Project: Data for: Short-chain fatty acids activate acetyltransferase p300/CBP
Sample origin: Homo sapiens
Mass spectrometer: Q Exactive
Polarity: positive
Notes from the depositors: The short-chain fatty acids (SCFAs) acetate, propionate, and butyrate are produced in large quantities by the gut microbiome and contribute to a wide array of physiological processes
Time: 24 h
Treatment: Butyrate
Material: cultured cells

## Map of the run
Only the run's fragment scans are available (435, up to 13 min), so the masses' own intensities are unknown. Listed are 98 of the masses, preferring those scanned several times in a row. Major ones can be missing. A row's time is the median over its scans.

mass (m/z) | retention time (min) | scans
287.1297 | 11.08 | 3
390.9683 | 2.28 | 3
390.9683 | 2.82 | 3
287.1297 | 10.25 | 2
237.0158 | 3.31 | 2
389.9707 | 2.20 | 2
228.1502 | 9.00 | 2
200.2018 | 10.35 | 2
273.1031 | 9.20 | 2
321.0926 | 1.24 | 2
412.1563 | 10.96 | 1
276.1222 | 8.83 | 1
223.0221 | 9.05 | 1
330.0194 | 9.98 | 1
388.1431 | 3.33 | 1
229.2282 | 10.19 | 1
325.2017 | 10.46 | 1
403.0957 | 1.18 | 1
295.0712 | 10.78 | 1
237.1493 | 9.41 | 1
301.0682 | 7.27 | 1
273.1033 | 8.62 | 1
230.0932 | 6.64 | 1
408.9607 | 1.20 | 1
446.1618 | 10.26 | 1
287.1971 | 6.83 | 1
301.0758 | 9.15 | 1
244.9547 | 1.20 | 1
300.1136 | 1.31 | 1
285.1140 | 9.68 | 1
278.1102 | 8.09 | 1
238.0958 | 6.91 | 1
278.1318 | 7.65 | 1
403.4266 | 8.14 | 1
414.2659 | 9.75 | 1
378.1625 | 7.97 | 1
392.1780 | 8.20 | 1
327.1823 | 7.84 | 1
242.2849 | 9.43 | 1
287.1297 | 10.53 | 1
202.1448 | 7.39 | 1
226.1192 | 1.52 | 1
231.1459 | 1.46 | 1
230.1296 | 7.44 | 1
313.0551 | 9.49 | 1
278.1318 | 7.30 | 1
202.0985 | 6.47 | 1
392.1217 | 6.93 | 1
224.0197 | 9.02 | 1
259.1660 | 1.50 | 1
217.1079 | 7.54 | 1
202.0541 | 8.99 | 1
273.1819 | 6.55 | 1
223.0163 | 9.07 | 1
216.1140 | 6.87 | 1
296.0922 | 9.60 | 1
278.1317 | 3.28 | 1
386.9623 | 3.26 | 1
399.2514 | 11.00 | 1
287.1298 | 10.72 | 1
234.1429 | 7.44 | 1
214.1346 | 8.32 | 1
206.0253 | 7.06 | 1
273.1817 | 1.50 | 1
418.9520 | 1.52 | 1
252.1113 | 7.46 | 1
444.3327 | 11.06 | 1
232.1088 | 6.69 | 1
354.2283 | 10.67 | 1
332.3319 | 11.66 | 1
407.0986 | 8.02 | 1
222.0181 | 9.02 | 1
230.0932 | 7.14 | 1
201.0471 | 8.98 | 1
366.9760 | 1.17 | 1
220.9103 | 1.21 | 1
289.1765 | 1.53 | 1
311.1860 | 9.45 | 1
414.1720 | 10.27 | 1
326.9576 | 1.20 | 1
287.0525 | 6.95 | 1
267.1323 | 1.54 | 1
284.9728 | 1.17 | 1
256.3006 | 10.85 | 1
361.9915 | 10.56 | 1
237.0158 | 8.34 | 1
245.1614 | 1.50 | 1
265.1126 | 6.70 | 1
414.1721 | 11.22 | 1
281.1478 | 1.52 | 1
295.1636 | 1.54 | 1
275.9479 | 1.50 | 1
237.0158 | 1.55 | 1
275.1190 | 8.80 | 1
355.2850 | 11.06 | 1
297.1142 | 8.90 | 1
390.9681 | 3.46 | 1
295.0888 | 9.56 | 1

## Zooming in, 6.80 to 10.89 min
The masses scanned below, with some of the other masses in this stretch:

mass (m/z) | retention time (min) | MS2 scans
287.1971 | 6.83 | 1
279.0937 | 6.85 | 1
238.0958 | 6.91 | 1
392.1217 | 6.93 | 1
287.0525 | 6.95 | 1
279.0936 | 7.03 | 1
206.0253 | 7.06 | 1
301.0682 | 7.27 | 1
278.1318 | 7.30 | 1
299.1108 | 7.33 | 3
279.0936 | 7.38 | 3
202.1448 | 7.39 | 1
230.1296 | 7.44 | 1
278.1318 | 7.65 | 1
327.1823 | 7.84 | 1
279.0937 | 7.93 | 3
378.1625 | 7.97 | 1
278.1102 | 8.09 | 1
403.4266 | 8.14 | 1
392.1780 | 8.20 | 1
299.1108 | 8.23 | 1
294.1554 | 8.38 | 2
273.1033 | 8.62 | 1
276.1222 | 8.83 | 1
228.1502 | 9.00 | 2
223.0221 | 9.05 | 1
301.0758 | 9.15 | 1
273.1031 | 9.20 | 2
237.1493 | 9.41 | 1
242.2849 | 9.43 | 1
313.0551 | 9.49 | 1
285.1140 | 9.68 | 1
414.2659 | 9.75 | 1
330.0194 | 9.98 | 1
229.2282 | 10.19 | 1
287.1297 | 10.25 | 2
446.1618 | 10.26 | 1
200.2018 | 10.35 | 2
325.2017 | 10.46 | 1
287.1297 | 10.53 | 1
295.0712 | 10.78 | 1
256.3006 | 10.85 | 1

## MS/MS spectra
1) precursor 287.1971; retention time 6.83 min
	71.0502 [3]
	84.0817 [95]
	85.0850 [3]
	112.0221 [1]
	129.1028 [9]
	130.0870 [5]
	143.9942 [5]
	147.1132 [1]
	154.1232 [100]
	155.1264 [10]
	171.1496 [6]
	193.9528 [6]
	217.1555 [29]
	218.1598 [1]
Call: C14H27N2O4+; most likely C14H26N2O4 as [M+H]+. No structure assigned. Likely class: Carboxylic acids and derivatives.
Peak assignments:
- 84.0817 = C5H10N+
- 129.1028 = C6H13N2O+
- 130.0870 = C6H12NO2+
- 154.1232 = C9H16NO+
- 171.1496 = C9H19N2O+
- 217.1555 = C10H21N2O3+ (loss of C4H6O)

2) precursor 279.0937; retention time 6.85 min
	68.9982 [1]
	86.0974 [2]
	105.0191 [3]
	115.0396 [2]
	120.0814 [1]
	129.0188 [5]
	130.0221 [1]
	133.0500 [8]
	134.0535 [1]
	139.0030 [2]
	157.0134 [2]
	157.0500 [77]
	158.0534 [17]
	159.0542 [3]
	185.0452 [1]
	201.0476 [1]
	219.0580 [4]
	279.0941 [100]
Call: Tentative composition C18H16OP+.

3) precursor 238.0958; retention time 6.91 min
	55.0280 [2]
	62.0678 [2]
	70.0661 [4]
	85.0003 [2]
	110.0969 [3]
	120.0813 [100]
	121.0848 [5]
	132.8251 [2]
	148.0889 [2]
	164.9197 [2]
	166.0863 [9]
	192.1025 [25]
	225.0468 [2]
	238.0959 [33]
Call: C12H13N3NaO+; most likely C12H13N3O as [M+Na]+. No structure assigned. Another ion of the same compound would help confirm this.
Peak assignments:
- 120.0813 = C8H10N+
- 238.0959 = precursor

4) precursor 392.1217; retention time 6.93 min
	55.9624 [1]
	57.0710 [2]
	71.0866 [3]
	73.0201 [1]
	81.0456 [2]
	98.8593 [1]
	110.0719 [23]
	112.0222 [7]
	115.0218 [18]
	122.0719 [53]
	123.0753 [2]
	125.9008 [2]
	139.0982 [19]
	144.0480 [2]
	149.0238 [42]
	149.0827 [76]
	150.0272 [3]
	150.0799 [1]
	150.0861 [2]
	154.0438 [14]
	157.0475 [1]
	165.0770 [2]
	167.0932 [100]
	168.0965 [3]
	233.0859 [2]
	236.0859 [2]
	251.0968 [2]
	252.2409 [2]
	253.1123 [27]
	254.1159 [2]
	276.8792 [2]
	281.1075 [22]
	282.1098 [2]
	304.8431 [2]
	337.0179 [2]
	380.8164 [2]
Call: Fragments with one fitting formula: 167.0932 C7H11N4O+, 149.0827 C7H9N4+, 139.0982 C6H11N4+, 122.0719 C6H8N3+, 110.0719 C5H8N3+. Candidate ion formulas, none certain: C16H18N5O7+ 0.11. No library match.

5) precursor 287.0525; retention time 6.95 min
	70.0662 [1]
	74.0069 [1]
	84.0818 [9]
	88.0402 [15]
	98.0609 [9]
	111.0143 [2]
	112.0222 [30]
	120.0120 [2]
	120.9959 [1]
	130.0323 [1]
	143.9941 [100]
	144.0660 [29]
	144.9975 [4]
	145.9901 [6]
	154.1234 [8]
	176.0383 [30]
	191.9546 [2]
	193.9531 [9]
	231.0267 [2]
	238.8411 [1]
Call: Tentative composition C11H15N2O3S2+.
Peak assignments:
- 84.0818 = C5H10N+
- 88.0402 = C3H6NO2+
- 98.0609 = C5H8NO+
- 112.0222 = C5H6NS+
- 143.9941 = C5H6NS2+
- 144.0660 = C6H10NO3+
- 176.0383 = C6H10NO3S+

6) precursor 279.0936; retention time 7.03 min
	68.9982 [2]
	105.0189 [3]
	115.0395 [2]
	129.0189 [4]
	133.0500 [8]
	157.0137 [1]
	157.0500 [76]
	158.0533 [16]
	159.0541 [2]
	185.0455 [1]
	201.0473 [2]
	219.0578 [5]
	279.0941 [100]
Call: Tentative composition C18H16OP+.

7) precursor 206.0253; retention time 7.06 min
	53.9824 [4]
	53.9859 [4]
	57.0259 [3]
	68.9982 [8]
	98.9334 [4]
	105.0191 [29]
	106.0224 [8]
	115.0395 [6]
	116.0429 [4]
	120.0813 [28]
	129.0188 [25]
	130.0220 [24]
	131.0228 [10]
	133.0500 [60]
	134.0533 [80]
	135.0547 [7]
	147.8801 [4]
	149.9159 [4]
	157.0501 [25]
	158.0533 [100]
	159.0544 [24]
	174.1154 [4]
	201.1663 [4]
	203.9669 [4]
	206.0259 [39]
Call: Fragments with one fitting formula: 115.0395 C5H7O3+, 105.0191 C3H5O4+. No confident formula. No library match.

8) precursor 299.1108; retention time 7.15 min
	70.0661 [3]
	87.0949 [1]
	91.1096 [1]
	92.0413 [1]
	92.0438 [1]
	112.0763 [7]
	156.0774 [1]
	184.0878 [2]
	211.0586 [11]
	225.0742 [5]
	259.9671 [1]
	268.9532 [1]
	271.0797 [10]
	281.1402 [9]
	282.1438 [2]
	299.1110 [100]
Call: Precursor loses C2H4 to 271.0797. Fragments with one fitting formula: 156.0774 C6H10N3O2+, 112.0763 C6H10NO+. No confident formula. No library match.

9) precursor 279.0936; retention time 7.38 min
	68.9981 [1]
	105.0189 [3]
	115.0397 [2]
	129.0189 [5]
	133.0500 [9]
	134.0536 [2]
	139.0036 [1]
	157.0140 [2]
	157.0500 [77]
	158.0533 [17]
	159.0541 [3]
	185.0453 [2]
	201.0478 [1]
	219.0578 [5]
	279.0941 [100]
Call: Tentative composition C18H16OP+.

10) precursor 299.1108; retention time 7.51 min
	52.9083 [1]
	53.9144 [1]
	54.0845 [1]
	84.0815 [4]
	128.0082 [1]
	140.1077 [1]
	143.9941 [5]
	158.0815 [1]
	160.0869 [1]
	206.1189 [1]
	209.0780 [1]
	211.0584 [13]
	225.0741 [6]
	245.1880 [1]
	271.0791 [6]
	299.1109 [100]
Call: Precursor loses C2H4 to 271.0791. Fragments with one fitting formula: 158.0815 C7H12NO3+, 140.1077 C8H14NO+, 84.0815 C5H10N+. No confident formula. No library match.

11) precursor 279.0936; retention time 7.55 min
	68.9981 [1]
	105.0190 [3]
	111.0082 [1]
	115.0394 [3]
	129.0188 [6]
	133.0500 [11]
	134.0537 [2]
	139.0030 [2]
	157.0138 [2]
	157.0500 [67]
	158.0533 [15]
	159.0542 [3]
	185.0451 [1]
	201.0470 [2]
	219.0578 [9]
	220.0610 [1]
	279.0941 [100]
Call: Tentative composition C18H16OP+.

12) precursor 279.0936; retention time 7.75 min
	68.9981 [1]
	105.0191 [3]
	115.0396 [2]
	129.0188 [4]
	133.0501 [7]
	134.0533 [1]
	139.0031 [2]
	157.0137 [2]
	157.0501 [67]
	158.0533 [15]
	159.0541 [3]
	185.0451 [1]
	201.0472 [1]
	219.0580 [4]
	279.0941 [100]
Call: Tentative composition C18H16OP+.

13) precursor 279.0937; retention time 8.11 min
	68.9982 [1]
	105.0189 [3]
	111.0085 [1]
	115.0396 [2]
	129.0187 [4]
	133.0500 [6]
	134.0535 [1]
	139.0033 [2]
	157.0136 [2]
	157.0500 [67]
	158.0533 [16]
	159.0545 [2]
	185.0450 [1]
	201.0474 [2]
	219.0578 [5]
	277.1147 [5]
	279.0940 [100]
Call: Tentative composition C18H16OP+.

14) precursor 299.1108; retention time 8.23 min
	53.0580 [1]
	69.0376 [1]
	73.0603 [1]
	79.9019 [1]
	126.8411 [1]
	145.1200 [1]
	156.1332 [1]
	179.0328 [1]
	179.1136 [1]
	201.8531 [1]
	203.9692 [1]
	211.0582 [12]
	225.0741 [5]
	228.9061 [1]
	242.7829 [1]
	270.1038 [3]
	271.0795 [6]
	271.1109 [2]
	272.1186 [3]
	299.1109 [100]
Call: [M+Na]+ of C12H20O7, probably Triethyl citrate, CCOC(=O)CC(O)(CC(=O)OCC)C(=O)OCC.
Candidates for C12H20O7 [M+Na]+, with the chance of each:
- Triethyl citrate, CCOC(=O)CC(O)(CC(=O)OCC)C(=O)OCC, p=0.90
- something else, p=0.10
Peak assignments:
- 179.0328 = C7H8NaO4+
- 211.0582 = C8H12NaO5+ (loss of C4H8O2)
- 225.0741 = C9H14NaO5+ (loss of C3H6O2)
- 271.0795 = C10H16NaO7+ (loss of C2H4)
- 299.1109 = precursor

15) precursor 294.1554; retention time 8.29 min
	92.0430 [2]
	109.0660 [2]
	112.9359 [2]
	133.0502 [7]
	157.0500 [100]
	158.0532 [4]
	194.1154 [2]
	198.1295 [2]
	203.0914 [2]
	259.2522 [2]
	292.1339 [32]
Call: [M+NH4]+ of C12H20O7, probably Triethyl citrate, CCOC(=O)CC(O)(CC(=O)OCC)C(=O)OCC.
Candidates for C12H20O7 [M+NH4]+, with the chance of each:
- Triethyl citrate, CCOC(=O)CC(O)(CC(=O)OCC)C(=O)OCC, p=0.72
- something else, p=0.28

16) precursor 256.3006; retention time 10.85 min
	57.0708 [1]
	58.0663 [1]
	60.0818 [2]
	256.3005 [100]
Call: Trimethyltetradecylammonium, CCCCCCCCCCCCCC[N+](C)(C)C or a close isomer (C17H38N, [M]+). Likely class: Organonitrogen compounds.
Peak assignments:
- 57.0708 = C4H9+
- 58.0663 = C3H8N+
- 60.0818 = C3H10N+
- 256.3005 = precursor

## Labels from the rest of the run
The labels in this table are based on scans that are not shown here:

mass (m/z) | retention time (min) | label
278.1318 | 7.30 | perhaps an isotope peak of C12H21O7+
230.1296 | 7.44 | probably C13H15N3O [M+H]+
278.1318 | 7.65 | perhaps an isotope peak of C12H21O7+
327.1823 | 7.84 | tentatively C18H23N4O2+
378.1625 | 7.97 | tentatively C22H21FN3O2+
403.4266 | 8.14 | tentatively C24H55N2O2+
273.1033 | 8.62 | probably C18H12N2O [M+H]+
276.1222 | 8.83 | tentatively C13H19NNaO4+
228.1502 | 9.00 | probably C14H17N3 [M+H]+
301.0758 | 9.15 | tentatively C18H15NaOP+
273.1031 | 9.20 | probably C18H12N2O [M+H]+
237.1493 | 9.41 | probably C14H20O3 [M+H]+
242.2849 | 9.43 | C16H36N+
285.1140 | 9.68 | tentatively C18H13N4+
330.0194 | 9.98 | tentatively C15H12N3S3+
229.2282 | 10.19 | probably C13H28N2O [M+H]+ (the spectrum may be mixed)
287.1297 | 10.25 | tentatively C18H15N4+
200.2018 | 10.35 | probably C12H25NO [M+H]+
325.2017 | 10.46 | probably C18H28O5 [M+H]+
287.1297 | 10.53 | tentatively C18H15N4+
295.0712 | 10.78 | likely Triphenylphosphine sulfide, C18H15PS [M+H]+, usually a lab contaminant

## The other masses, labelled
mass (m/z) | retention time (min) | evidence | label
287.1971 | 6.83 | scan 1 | probably C14H26N2O4 [M+H]+
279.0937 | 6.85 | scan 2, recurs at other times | tentatively C18H16OP+ (perhaps background, or a peak's tail)
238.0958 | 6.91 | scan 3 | probably C12H13N3O [M+Na]+
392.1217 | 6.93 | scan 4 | no label
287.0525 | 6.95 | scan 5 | tentatively C11H15N2O3S2+
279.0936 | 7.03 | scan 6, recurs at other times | tentatively C18H16OP+ (perhaps background, or a peak's tail)
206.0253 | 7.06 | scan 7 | no label
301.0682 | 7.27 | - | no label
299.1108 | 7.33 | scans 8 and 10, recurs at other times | no label (perhaps background, or a peak's tail)
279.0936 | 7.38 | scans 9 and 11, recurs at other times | tentatively C18H16OP+ (perhaps background, or a peak's tail)
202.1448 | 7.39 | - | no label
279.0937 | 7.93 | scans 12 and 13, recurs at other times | tentatively C18H16OP+ (perhaps background, or a peak's tail)
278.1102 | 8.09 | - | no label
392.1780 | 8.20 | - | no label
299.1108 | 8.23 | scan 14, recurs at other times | likely Triethyl citrate, C12H20O7 [M+Na]+, usually a lab contaminant (perhaps background, or a peak's tail)
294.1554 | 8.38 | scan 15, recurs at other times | likely Triethyl citrate, C12H20O7 [M+NH4]+, usually a lab contaminant (perhaps background, or a peak's tail)
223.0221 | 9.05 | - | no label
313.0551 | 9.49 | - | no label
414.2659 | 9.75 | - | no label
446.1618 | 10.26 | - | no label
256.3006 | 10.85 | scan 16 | Trimethyltetradecylammonium or an isomer, C17H38N [M]+, usually a lab contaminant